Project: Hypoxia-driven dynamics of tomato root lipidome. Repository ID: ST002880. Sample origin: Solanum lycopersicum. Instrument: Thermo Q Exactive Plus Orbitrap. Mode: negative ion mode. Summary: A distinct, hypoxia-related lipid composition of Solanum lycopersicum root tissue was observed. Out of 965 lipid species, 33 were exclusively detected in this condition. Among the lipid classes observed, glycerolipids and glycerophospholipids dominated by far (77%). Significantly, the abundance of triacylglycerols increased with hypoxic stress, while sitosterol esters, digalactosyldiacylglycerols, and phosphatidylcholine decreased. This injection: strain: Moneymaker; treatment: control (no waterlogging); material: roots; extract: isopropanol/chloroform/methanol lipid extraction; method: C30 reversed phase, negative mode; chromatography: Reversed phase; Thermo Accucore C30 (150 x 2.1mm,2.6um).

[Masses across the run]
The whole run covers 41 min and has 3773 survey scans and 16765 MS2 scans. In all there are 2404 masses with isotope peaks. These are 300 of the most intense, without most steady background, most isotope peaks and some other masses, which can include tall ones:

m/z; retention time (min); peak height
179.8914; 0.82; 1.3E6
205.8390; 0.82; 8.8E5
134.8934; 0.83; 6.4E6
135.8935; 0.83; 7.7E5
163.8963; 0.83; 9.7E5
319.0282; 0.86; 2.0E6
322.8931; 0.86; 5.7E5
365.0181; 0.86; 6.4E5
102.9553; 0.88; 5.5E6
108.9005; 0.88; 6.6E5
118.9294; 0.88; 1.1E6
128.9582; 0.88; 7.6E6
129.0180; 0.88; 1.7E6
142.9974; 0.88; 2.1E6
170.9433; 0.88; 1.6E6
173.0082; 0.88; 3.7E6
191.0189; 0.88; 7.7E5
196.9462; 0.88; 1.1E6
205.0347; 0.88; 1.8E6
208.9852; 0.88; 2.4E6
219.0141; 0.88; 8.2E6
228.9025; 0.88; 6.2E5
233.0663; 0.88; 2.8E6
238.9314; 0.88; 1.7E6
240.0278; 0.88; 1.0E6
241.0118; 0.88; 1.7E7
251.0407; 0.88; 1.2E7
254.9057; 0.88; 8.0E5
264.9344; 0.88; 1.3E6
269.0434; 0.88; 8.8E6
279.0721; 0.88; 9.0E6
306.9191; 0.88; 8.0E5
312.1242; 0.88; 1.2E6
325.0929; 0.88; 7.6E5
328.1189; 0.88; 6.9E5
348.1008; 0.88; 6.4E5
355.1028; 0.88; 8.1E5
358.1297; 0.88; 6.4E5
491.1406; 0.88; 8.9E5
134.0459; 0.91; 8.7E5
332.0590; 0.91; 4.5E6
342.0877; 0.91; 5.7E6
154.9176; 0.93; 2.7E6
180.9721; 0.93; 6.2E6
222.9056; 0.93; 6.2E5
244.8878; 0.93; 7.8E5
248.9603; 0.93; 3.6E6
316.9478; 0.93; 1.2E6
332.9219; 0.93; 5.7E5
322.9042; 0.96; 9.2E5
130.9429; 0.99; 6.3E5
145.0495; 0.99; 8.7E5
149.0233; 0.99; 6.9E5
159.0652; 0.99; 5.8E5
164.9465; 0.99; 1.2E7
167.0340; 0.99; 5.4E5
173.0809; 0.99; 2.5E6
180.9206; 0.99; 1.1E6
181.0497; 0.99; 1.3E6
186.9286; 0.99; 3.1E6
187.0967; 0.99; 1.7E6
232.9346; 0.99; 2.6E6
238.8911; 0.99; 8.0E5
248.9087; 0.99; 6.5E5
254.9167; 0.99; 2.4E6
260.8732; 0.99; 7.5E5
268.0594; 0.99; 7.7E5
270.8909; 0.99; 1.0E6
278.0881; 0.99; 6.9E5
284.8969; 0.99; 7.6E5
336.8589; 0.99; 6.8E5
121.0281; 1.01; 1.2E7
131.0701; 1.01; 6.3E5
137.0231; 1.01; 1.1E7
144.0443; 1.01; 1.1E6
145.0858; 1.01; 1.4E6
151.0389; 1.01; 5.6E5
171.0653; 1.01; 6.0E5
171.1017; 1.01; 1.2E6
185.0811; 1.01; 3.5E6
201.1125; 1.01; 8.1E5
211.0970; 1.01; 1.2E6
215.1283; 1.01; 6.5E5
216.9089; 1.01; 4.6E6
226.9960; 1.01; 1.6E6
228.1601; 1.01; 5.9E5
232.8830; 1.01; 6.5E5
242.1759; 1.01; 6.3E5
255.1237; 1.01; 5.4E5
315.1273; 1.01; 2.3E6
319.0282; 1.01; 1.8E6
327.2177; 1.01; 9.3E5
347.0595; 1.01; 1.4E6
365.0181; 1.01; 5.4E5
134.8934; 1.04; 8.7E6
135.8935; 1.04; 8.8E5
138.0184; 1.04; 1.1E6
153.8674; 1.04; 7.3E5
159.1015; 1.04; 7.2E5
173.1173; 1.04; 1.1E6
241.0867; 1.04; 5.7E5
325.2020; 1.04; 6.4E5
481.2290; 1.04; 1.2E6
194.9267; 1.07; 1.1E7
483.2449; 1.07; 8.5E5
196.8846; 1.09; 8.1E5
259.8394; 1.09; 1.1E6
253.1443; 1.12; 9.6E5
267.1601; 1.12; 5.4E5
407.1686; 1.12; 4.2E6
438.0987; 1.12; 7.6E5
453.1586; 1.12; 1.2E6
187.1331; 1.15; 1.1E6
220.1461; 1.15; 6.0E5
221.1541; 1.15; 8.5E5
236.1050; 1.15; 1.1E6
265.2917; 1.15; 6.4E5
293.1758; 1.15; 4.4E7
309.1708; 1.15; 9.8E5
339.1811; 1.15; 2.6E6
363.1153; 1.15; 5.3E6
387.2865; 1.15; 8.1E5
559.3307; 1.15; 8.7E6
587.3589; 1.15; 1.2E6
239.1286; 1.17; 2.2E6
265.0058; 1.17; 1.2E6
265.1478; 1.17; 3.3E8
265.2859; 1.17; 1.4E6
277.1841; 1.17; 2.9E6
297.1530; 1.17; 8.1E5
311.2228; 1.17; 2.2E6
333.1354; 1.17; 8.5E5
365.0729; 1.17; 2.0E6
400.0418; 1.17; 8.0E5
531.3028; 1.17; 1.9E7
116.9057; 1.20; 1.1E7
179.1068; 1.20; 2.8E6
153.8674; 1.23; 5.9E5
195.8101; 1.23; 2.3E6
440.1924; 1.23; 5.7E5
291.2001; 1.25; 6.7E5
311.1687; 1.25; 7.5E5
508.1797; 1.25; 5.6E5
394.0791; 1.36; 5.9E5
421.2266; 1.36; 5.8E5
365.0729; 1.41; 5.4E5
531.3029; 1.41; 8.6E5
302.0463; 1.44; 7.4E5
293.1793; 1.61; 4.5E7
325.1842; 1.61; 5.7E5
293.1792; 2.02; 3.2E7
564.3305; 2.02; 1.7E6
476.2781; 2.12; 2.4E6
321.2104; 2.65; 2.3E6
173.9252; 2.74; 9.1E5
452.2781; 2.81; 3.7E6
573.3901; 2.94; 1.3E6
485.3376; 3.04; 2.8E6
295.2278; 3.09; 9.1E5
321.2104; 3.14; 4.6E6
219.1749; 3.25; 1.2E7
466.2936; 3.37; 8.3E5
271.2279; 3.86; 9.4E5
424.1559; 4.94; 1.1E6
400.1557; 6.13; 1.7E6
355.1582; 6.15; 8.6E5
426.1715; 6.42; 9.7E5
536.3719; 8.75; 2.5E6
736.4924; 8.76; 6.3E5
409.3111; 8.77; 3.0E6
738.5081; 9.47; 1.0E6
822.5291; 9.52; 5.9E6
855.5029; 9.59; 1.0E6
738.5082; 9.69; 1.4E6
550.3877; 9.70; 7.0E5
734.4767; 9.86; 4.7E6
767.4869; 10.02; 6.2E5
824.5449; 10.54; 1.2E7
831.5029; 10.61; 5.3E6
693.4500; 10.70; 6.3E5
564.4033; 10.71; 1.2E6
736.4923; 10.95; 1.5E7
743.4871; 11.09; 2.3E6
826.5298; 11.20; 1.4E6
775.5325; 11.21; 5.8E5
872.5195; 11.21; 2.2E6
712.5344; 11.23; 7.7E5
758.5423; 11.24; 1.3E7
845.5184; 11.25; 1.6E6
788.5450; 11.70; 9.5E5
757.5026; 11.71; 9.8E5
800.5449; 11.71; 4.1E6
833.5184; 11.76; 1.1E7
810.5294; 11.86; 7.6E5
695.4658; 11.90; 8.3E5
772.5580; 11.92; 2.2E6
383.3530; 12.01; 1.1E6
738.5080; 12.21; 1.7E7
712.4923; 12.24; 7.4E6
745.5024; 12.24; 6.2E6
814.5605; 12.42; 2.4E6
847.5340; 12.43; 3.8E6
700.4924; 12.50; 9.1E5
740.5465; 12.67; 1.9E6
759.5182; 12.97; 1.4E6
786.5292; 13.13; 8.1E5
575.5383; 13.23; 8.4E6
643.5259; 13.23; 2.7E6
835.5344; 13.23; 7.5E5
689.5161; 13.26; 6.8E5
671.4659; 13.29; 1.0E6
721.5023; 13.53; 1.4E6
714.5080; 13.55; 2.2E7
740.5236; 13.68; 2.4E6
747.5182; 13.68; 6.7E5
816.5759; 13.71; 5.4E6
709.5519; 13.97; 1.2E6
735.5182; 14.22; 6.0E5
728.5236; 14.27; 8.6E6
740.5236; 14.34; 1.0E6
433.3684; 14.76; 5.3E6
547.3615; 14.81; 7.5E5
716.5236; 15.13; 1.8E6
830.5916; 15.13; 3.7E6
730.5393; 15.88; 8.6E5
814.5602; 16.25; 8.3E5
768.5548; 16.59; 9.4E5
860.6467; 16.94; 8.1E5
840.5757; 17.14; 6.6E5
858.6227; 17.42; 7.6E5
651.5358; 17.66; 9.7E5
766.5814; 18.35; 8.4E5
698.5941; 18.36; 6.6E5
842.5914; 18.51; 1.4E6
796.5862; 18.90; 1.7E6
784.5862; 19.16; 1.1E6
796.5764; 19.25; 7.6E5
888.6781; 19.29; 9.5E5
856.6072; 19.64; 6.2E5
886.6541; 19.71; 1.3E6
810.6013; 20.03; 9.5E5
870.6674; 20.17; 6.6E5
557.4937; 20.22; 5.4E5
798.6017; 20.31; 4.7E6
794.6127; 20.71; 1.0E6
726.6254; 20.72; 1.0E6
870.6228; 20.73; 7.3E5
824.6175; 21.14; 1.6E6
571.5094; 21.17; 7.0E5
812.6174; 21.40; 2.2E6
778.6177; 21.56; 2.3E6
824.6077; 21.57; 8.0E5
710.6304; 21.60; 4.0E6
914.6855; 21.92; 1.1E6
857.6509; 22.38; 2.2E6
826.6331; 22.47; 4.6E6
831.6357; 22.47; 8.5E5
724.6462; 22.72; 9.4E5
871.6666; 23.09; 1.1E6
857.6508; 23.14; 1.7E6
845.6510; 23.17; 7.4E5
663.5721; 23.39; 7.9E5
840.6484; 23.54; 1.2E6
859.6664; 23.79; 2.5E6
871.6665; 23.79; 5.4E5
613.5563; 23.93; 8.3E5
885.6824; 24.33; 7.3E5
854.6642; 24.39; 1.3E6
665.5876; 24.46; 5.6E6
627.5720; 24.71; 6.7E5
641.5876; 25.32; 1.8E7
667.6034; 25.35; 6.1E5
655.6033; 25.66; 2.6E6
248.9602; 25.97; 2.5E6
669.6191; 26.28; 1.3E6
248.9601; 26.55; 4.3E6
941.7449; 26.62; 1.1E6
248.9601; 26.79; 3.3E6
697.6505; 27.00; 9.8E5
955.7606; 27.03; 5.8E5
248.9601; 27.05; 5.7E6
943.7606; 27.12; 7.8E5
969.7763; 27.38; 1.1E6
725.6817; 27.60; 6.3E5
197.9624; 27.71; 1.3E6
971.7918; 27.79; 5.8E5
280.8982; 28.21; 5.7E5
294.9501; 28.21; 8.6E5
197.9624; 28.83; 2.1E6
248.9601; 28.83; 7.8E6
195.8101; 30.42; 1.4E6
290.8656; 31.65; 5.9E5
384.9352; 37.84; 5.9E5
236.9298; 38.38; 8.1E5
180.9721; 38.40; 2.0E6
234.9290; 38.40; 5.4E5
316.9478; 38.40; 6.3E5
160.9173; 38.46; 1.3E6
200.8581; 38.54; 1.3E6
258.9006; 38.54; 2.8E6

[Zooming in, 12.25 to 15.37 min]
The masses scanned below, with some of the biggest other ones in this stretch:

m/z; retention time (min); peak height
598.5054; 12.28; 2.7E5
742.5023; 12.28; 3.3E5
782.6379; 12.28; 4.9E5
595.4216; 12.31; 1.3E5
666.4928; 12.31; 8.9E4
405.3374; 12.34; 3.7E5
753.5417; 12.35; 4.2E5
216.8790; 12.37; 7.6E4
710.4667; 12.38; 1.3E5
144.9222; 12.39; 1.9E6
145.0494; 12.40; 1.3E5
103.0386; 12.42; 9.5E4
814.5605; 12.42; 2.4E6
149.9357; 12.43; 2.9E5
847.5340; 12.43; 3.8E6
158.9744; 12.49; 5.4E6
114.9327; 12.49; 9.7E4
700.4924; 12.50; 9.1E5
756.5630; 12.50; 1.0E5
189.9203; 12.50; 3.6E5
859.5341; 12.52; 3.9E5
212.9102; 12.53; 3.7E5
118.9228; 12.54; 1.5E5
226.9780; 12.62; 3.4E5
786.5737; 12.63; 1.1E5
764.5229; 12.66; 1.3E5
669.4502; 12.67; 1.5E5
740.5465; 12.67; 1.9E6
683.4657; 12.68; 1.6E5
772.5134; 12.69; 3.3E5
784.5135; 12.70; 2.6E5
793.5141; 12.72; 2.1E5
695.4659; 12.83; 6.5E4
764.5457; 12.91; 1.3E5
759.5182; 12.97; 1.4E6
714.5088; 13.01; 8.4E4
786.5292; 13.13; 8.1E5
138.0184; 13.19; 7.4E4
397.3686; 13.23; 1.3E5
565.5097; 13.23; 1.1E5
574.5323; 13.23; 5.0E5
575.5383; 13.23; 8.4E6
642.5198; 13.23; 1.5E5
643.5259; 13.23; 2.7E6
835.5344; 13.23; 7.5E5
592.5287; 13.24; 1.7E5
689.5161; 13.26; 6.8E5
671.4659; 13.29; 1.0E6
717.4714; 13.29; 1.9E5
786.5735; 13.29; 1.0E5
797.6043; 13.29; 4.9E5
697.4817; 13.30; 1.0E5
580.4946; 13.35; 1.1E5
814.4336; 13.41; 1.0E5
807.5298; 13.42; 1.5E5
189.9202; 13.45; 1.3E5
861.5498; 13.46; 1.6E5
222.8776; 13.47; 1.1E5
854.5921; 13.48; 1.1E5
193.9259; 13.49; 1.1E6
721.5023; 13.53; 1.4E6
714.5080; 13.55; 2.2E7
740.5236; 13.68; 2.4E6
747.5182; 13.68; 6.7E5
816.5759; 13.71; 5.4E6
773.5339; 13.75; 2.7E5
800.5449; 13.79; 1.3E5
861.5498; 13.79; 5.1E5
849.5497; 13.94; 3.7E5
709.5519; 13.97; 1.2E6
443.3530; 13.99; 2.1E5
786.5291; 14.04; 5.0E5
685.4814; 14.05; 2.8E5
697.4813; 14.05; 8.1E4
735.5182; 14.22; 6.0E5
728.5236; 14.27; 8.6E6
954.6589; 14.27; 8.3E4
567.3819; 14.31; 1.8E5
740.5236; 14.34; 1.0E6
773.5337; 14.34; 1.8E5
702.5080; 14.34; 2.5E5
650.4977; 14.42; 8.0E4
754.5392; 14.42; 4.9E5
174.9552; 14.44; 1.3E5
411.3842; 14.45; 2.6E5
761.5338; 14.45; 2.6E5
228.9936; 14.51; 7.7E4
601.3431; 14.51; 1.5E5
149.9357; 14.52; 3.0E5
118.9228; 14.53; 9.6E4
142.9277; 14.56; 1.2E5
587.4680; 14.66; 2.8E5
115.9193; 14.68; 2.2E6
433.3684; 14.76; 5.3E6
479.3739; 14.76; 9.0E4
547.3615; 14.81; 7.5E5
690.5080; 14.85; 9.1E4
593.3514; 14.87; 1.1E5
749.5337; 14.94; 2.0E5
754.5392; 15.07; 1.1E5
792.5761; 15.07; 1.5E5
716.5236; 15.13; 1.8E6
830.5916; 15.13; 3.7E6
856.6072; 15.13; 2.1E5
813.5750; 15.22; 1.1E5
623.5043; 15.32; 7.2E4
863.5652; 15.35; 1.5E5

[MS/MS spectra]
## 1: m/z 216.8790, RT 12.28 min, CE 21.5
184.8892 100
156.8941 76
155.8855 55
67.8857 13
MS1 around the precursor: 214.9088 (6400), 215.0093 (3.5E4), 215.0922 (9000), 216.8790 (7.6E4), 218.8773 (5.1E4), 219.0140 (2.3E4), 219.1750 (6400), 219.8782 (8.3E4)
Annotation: Likely inorganic or metal-containing ion.

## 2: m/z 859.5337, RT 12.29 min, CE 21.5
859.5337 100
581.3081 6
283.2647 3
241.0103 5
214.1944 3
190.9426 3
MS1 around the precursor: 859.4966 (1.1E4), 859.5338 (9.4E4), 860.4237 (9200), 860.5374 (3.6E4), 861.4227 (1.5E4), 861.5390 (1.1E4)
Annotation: Likely the lipid PI 36:3 (C45H81O13P, [M-H]-).
Peak formulas, by exact mass: 283.2647 = C18H35O2-; 581.3081 = C27H50O11P-; 859.5337 = C45H80O13P- precursor

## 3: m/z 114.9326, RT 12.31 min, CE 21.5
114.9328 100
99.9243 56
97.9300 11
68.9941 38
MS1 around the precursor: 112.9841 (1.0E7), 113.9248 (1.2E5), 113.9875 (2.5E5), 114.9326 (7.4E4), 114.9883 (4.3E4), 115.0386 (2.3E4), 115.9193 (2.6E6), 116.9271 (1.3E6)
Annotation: Likely inorganic or metal-containing ion. This scan alone may not settle the call.

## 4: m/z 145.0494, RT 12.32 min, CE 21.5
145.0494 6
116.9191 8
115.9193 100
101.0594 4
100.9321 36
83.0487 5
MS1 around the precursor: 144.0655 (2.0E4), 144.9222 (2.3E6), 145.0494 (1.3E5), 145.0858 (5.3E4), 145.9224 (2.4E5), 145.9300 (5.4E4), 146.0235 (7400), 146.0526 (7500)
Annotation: Likely inorganic or metal-containing ion. The spectrum may be mixed.

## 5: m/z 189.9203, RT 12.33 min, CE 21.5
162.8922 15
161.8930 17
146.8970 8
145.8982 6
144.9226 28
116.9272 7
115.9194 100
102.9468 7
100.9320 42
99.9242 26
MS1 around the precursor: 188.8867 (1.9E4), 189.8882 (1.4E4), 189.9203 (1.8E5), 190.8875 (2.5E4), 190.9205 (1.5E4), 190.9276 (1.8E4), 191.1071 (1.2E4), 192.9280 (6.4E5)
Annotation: Likely inorganic or metal-containing ion.

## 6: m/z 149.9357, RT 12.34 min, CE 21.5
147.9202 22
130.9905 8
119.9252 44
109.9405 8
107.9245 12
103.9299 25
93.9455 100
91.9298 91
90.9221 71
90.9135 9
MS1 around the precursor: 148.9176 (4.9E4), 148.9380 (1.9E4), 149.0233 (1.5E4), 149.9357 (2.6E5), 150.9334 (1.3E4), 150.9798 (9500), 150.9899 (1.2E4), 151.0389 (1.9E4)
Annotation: Likely inorganic or metal-containing ion.

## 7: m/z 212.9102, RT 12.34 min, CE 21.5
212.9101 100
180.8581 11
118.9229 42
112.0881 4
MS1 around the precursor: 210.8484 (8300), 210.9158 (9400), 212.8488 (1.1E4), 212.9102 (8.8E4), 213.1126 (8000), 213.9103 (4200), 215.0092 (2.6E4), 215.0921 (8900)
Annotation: Likely inorganic or metal-containing ion. This scan alone may not settle the call.

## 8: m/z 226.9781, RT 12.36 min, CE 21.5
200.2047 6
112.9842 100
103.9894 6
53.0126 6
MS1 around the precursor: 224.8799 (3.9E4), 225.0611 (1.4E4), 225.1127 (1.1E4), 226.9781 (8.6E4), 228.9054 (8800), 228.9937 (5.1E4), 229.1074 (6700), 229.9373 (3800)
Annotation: Likely inorganic or metal-containing ion. This scan alone may not settle the call.

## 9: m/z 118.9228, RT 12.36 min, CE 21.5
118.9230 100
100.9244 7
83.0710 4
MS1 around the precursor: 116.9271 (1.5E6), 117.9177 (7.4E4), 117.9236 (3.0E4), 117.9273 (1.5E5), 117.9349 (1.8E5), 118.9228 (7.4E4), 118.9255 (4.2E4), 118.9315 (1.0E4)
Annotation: Likely inorganic or metal-containing ion. This scan alone may not settle the call. The spectrum may be mixed.

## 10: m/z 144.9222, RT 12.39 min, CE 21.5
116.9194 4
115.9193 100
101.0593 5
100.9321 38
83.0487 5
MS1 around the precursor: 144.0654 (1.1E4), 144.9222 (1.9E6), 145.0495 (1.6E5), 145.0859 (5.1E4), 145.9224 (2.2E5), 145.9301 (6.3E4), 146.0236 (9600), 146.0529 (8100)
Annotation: Likely inorganic or metal-containing ion.

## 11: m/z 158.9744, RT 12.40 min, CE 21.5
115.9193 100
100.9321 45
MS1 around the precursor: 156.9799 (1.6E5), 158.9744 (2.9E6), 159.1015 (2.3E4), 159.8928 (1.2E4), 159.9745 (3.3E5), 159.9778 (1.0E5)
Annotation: Likely inorganic or metal-containing ion.

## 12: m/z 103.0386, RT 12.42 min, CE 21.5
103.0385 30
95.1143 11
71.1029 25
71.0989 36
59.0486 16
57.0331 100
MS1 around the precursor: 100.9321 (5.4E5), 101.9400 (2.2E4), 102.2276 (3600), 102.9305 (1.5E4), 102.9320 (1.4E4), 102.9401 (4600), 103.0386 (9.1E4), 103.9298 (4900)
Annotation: Neutral losses: CO2 to 59.0486, CH2O2 to 57.0331. No confident formula. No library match.

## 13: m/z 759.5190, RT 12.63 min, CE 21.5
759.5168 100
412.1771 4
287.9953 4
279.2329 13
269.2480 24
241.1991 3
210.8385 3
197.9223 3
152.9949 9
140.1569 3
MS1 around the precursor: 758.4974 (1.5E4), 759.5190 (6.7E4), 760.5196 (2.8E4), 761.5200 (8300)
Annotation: PG 17:0_18:2, C41H77O10P, [M-H]-; phosphatidylglycerol (or its isomer BMP) by its class-specific fragments. Chain lengths come from the fragments; sn-positions and double-bond positions are open.
Peak formulas, by exact mass: 152.9949 = C3H6O5P-; 269.2480 = C17H33O2-; 279.2329 = C18H31O2-; 759.5168 = C41H76O10P- precursor

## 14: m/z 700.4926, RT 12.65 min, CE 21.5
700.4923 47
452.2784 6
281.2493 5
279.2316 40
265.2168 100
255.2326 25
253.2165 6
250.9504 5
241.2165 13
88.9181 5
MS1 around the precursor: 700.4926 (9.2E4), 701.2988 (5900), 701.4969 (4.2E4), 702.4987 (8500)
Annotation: Likely formula C38H72NO8P ([M-H]-, ion C38H71NO8P-).
Peak formulas, by exact mass: 241.2165 = C15H29O2-; 253.2165 = C16H29O2-; 255.2326 = C16H31O2-; 265.2168 = C17H29O2-; 281.2493 = C18H33O2-; 452.2784 = C21H43NO7P-; 700.4923 = C38H71NO8P- precursor

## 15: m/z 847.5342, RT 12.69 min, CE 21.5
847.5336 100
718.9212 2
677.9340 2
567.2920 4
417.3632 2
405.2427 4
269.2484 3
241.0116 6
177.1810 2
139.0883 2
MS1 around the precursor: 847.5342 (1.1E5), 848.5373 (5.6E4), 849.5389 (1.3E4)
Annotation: Likely formula C44H81O13P ([M-H]-, ion C44H80O13P-).
Peak formulas, by exact mass: 241.0116 = C6H10O8P-; 269.2484 = C17H33O2-; 405.2427 = C27H33O3-; 567.2920 = C26H48O11P-; 847.5336 = C44H80O13P- precursor

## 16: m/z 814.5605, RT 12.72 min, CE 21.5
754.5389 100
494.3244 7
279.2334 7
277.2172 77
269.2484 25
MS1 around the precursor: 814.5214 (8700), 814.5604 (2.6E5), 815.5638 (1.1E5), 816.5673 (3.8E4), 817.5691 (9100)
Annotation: PC 17:0_18:3, C43H80NO8P, [M+HCOO]-; phosphatidylcholine by its class-specific fragments. Chain lengths come from the fragments; sn-positions and double-bond positions are open.
Peak formulas, by exact mass: 269.2484 = C17H33O2-; 277.2172 = C18H29O2-; 279.2334 = C18H31O2-; 494.3244 = C24H49NO7P-; 754.5389 = C42H77NO8P- (C2H4O2 lost)

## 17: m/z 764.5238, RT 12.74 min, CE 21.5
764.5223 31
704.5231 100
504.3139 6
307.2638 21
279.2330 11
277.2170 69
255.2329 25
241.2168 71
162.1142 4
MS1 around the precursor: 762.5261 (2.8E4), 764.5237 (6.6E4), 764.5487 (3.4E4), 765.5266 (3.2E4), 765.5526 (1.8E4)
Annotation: Composition C43H75NO8P-; not identified further.
Peak formulas, by exact mass: 162.1142 = C7H16NO3-; 241.2168 = C15H29O2-; 255.2329 = C16H31O2-; 277.2170 = C18H29O2-; 279.2330 = C18H31O2-; 307.2638 = C20H35O2-; 764.5223 = C43H75NO8P- precursor

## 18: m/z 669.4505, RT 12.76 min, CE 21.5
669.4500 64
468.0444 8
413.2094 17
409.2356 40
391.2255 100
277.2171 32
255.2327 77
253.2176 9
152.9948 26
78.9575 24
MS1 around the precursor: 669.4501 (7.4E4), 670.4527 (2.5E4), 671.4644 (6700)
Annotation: Level 3: PA 16:0_18:3 | C37H67O8P | [M-H]-.
Peak formulas, by exact mass: 152.9948 = C3H6O5P-; 253.2176 = C16H29O2-; 255.2327 = C16H31O2-; 277.2171 = C18H29O2-; 391.2255 = C19H36O6P-; 409.2356 = C19H38O7P-; 413.2094 = C21H34O6P-; 669.4500 = C37H66O8P- precursor

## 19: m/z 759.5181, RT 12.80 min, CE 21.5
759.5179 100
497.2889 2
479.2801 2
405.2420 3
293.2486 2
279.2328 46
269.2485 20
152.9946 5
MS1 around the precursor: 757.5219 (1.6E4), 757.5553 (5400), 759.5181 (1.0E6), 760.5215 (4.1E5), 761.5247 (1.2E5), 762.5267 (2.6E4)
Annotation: phosphatidylglycerol (or its isomer BMP); PG 17:0_18:2; C41H77O10P; [M-H]-.
Peak formulas, by exact mass: 269.2485 = C17H33O2-; 279.2328 = C18H31O2-; 293.2486 = C19H33O2-; 405.2420 = C27H33O3-; 497.2889 = C23H46O9P-; 759.5179 = C41H76O10P- precursor

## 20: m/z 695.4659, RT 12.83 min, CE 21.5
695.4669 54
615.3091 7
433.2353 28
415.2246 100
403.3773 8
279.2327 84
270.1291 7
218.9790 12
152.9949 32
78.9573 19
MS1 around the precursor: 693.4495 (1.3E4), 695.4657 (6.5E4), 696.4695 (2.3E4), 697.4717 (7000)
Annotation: [M-H]- of PA 18:2_18:2, C39H69O8P (rule-based lipid annotation). Chain lengths come from the fragments; sn-positions and double-bond positions are open.
Peak formulas, by exact mass: 152.9949 = C3H6O5P-; 279.2327 = C18H31O2-; 415.2246 = C21H36O6P-; 433.2353 = C21H38O7P-; 695.4669 = C39H68O8P- precursor

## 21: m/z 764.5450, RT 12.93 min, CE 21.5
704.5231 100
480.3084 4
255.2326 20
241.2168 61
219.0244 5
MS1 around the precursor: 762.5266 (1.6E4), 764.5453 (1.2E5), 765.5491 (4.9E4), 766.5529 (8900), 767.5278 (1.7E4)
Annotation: PC 15:0_16:0, C39H78NO8P, [M+HCOO]-; phosphatidylcholine by its class-specific fragments. The spectrum gives chain length, not branching or attachment site.
Peak formulas, by exact mass: 241.2168 = C15H29O2-; 255.2326 = C16H31O2-; 480.3084 = C23H47NO7P-; 704.5231 = C38H75NO8P- (C2H4O2 lost)

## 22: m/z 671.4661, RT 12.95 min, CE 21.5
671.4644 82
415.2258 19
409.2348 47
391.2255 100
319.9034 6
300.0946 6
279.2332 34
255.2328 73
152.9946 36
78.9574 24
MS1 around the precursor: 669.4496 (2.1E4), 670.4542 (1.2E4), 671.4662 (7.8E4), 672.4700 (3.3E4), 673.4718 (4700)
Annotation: Fragments are those of a phosphatidic acid. Mass fits PA 16:0_18:2, C37H69O8P, as [M-H]-. Double-bond positions are not determined.
Peak formulas, by exact mass: 255.2328 = C16H31O2-; 279.2332 = C18H31O2-; 391.2255 = C19H36O6P-; 409.2348 = C19H38O7P-; 415.2258 = C21H36O6P-; 671.4644 = C37H68O8P- precursor

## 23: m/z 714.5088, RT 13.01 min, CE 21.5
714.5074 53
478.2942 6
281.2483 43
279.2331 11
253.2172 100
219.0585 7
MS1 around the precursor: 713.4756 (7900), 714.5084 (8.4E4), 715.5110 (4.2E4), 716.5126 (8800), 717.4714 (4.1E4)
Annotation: Likely formula C39H74NO8P ([M-H]-, ion C39H73NO8P-).
Peak formulas, by exact mass: 253.2172 = C16H29O2-; 279.2331 = C18H31O2-; 281.2483 = C18H33O2-; 478.2942 = C23H45NO7P-; 714.5074 = C39H73NO8P- precursor

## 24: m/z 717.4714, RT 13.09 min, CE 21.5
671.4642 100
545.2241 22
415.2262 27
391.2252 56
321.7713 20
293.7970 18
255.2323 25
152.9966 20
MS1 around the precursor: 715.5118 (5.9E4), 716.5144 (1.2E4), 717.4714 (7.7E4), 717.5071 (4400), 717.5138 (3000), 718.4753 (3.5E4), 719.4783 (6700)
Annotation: Comes out with scan 22, and together they fit one molecule, C37H69O8P, as [M-H]- there and [M+HCOO]- here. That would make the ion C38H70O10P-.
Peak formulas, by exact mass: 152.9966 = C3H6O5P-; 255.2323 = C16H31O2-; 391.2252 = C19H36O6P-; 415.2262 = C21H36O6P-; 671.4642 = C37H68O8P- (CH2O2 lost)

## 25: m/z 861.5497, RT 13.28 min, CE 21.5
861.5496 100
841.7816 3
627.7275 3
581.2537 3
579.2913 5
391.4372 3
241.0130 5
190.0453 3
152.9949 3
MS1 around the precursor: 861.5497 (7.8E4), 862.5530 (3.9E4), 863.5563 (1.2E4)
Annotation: Ion formula probably C45H82O13P-.

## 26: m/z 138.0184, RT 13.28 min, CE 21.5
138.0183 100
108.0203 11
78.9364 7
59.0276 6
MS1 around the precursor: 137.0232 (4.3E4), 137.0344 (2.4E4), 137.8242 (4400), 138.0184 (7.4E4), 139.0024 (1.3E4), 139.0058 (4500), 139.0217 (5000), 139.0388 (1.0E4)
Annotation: Likely inorganic or metal-containing ion. This scan alone may not settle the call.

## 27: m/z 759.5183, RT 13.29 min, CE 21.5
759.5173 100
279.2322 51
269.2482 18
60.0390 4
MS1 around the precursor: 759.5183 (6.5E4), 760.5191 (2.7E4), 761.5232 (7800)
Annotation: Likely formula C41H77O10P ([M-H]-, ion C41H76O10P-).
Peak formulas, by exact mass: 269.2482 = C17H33O2-; 279.2322 = C18H31O2-; 759.5173 = C41H76O10P- precursor

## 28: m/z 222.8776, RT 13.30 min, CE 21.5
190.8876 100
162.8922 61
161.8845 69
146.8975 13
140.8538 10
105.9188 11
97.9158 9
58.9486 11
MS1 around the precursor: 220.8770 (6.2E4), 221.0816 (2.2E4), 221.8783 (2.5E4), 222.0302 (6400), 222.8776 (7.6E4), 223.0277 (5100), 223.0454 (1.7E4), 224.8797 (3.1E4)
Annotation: Likely inorganic or metal-containing ion.

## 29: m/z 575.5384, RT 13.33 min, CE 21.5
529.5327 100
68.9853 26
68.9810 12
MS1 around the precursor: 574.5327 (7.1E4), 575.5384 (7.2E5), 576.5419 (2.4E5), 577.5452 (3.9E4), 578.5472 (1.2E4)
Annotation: Likely inorganic or metal-containing ion. This scan alone may not settle the call.

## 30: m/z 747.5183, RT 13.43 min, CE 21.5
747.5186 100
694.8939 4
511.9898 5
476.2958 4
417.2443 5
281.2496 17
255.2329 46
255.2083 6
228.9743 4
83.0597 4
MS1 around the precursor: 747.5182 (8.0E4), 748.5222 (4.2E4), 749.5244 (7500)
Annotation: Ion formula probably C40H76O10P-.
Peak formulas, by exact mass: 228.9743 = C4H6O9P-; 255.2329 = C16H31O2-; 747.5186 = C40H76O10P- precursor

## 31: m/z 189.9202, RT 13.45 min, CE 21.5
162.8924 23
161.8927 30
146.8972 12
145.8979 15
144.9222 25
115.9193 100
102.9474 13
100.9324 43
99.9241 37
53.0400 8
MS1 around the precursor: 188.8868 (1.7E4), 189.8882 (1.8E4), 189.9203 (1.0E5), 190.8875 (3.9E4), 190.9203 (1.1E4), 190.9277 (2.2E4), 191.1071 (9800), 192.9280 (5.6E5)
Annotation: Likely inorganic or metal-containing ion.

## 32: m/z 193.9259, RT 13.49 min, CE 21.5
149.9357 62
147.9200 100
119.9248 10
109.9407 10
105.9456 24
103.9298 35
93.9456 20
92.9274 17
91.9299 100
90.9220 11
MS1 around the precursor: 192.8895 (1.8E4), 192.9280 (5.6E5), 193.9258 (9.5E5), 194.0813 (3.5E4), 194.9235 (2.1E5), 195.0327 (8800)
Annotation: Likely inorganic or metal-containing ion.

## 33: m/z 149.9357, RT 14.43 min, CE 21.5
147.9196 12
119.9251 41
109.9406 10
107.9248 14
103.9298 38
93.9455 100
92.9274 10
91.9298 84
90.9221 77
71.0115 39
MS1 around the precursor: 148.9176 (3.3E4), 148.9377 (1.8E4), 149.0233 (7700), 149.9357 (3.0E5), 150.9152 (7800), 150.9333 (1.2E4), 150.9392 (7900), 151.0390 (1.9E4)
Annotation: Likely inorganic or metal-containing ion.

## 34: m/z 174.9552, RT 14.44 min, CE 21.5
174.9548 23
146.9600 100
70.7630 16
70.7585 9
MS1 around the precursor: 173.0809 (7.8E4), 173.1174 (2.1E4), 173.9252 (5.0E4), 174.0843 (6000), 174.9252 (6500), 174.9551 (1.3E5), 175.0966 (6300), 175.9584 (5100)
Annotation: Likely inorganic or metal-containing ion. This scan alone may not settle the call.

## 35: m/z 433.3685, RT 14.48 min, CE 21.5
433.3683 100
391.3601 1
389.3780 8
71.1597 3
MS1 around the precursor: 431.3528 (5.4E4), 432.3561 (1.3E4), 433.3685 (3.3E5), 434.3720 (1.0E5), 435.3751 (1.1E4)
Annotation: Likely formula C28H50O3 ([M-H]-, ion C28H49O3-).
Peak formulas, by exact mass: 389.3780 = C27H49O- (CO2 lost); 433.3683 = C28H49O3- precursor
Ranked candidates for C28H50O3 [M-H]-: 4-hydroxy-6-tricosylpyran-2-one, CCCCCCCCCCCCCCCCCCCCCCCc1cc(O)cc(=O)o1, p=0.49; none of these, p=0.51

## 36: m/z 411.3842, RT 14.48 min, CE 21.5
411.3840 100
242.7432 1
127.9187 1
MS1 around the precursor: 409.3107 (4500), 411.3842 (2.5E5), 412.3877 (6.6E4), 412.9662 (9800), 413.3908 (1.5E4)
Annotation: Composition C26H51O3-; not identified further. This scan alone may not settle the call.

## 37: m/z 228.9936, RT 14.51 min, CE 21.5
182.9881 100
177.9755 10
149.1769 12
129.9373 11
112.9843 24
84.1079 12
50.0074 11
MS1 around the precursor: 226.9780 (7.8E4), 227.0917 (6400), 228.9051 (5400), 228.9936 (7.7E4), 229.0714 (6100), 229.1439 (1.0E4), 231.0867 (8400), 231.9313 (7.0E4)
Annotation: Ion formula probably C4H3F6O4-. This ion alone may not settle the call.
Peak formulas, by exact mass: 182.9881 = C3HF6O2- (CH2O2 lost)

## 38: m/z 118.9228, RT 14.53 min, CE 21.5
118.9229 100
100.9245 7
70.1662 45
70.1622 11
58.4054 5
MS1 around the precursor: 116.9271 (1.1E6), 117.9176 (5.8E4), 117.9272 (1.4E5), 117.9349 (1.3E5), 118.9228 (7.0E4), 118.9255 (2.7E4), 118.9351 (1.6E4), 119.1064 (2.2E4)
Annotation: Likely inorganic or metal-containing ion. This scan alone may not settle the call. The spectrum may be mixed.

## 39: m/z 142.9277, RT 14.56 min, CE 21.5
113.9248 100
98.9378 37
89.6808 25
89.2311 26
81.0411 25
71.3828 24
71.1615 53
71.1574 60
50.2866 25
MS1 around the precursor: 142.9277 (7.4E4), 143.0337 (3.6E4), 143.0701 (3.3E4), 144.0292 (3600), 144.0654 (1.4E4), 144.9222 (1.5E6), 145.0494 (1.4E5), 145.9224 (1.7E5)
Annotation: Likely inorganic or metal-containing ion. This scan alone may not settle the call.

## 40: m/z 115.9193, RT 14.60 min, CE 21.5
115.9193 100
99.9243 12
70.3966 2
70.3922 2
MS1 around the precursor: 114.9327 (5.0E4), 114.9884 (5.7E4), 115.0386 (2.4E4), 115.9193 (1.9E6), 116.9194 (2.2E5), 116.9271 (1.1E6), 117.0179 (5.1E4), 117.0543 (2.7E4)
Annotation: Likely inorganic or metal-containing ion. This scan alone may not settle the call.

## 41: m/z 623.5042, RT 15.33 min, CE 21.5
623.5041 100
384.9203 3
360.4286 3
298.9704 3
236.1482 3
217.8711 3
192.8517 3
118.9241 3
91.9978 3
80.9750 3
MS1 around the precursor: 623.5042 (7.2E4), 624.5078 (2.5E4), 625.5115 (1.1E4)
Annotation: Likely inorganic or metal-containing ion.

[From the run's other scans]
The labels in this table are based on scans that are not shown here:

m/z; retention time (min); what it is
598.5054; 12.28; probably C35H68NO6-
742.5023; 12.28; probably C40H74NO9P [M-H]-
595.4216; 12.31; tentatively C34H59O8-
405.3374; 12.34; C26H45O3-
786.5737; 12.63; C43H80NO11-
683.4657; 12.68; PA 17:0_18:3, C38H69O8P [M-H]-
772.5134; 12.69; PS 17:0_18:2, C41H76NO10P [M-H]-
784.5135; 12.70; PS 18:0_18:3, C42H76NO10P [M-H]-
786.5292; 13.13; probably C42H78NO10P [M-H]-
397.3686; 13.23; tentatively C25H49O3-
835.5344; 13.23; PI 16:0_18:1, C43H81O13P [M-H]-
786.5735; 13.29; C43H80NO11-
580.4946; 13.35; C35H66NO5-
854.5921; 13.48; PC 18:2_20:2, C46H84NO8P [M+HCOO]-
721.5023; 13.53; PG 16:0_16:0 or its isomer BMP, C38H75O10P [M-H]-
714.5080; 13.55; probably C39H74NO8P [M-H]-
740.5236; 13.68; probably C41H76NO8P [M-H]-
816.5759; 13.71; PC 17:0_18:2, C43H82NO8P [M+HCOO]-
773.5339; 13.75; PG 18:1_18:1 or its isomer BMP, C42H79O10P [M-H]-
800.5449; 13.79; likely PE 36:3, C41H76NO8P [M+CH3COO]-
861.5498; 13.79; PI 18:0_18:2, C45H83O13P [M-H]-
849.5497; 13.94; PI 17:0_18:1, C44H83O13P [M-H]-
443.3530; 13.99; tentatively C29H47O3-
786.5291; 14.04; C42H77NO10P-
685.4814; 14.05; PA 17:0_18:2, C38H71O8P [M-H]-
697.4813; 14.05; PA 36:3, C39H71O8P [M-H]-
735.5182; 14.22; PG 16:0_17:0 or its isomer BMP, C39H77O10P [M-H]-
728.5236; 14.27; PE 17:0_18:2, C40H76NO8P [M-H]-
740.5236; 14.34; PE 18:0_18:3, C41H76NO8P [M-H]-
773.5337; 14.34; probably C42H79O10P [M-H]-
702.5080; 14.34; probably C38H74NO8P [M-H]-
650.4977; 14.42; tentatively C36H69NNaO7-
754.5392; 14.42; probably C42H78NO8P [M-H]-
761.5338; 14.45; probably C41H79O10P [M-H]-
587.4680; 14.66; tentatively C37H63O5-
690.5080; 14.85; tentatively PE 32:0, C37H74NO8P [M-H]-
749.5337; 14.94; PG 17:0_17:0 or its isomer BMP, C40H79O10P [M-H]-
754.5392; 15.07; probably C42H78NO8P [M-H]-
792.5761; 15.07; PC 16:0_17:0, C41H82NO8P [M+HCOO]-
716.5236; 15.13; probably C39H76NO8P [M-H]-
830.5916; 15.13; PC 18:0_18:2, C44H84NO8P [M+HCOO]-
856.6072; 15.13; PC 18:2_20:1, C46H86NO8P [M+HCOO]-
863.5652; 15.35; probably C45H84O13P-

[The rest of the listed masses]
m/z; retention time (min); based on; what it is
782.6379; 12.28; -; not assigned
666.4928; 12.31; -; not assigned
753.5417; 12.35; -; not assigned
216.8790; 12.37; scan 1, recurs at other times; probably an inorganic or metal-containing ion (perhaps background, or a peak's tail)
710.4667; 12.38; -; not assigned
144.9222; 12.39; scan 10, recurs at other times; probably an inorganic or metal-containing ion (perhaps background, or a peak's tail)
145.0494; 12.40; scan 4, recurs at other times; probably an inorganic or metal-containing ion (perhaps background, or a peak's tail)
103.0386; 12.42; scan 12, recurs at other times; not assigned (perhaps background, or a peak's tail)
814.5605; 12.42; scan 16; PC 17:0_18:3, C43H80NO8P [M+HCOO]-
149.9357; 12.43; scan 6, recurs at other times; probably an inorganic or metal-containing ion (perhaps background, or a peak's tail)
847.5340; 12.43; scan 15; probably C44H81O13P [M-H]-
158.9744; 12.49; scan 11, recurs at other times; probably an inorganic or metal-containing ion (perhaps background, or a peak's tail)
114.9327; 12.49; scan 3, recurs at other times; probably an inorganic or metal-containing ion (perhaps background, or a peak's tail)
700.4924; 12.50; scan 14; probably C38H72NO8P [M-H]-
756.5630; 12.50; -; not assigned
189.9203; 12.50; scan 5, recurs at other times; probably an inorganic or metal-containing ion (perhaps background, or a peak's tail)
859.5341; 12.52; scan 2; likely PI 36:3, C45H81O13P [M-H]-
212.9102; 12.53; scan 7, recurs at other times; probably an inorganic or metal-containing ion (perhaps background, or a peak's tail)
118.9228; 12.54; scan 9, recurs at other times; probably an inorganic or metal-containing ion (perhaps background, or a peak's tail)
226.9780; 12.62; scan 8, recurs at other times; probably an inorganic or metal-containing ion (perhaps background, or a peak's tail)
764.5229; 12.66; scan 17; C43H75NO8P-
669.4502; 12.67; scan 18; PA 16:0_18:3, C37H67O8P [M-H]-
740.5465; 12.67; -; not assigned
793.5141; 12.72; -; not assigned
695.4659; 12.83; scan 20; PA 18:2_18:2, C39H69O8P [M-H]-
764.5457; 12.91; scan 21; PC 15:0_16:0, C39H78NO8P [M+HCOO]-
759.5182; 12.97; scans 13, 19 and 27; PG 17:0_18:2 or its isomer BMP, C41H77O10P [M-H]-
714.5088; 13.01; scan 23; probably C39H74NO8P [M-H]-
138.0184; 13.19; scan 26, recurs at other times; probably an inorganic or metal-containing ion (perhaps background, or a peak's tail)
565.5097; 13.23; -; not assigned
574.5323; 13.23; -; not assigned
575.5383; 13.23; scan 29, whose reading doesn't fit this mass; not assigned
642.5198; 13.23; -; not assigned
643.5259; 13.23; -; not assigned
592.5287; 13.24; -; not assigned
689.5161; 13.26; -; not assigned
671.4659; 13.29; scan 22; PA 16:0_18:2, C37H69O8P [M-H]-
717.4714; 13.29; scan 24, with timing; probably [M+HCOO]- of the molecule that gives 671.4659 (PA 16:0_18:2)
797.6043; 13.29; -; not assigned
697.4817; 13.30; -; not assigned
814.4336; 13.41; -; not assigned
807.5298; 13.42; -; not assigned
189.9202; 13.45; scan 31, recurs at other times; probably an inorganic or metal-containing ion (perhaps background, or a peak's tail)
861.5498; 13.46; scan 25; tentatively C45H82O13P-
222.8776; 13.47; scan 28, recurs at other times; probably an inorganic or metal-containing ion (perhaps background, or a peak's tail)
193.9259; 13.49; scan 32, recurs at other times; probably an inorganic or metal-containing ion (perhaps background, or a peak's tail)
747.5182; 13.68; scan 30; tentatively C40H76O10P-
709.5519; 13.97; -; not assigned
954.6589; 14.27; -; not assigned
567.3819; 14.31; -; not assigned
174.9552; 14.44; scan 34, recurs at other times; probably an inorganic or metal-containing ion (perhaps background, or a peak's tail)
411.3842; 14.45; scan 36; probably C26H51O3-
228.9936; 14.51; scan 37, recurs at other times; tentatively C4H3F6O4- (perhaps background, or a peak's tail)
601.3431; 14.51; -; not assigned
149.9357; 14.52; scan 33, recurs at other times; probably an inorganic or metal-containing ion (perhaps background, or a peak's tail)
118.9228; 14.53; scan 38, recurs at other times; probably an inorganic or metal-containing ion (perhaps background, or a peak's tail)
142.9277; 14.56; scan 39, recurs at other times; probably an inorganic or metal-containing ion (perhaps background, or a peak's tail)
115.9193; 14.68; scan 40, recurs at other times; probably an inorganic or metal-containing ion (perhaps background, or a peak's tail)
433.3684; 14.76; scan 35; probably C28H50O3 [M-H]-
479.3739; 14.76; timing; probably [M+HCOO]- of the molecule that gives 433.3684 (C28H50O3)
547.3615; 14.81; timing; probably [M+CF3COO]- of the molecule that gives 433.3684 (C28H50O3)
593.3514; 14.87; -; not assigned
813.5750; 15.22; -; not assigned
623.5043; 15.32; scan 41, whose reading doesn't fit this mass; not assigned

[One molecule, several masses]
- At 13.29 min, 2 masses probably come from one molecule, PA 16:0_18:2 (C37H69O8P): 671.4659 [M-H]- and 717.4714 [M+HCOO]-.
- At 14.76 min, 3 masses probably come from one molecule, C28H50O3: 433.3684 [M-H]-, 479.3739 [M+HCOO]- and 547.3615 [M+CF3COO]-.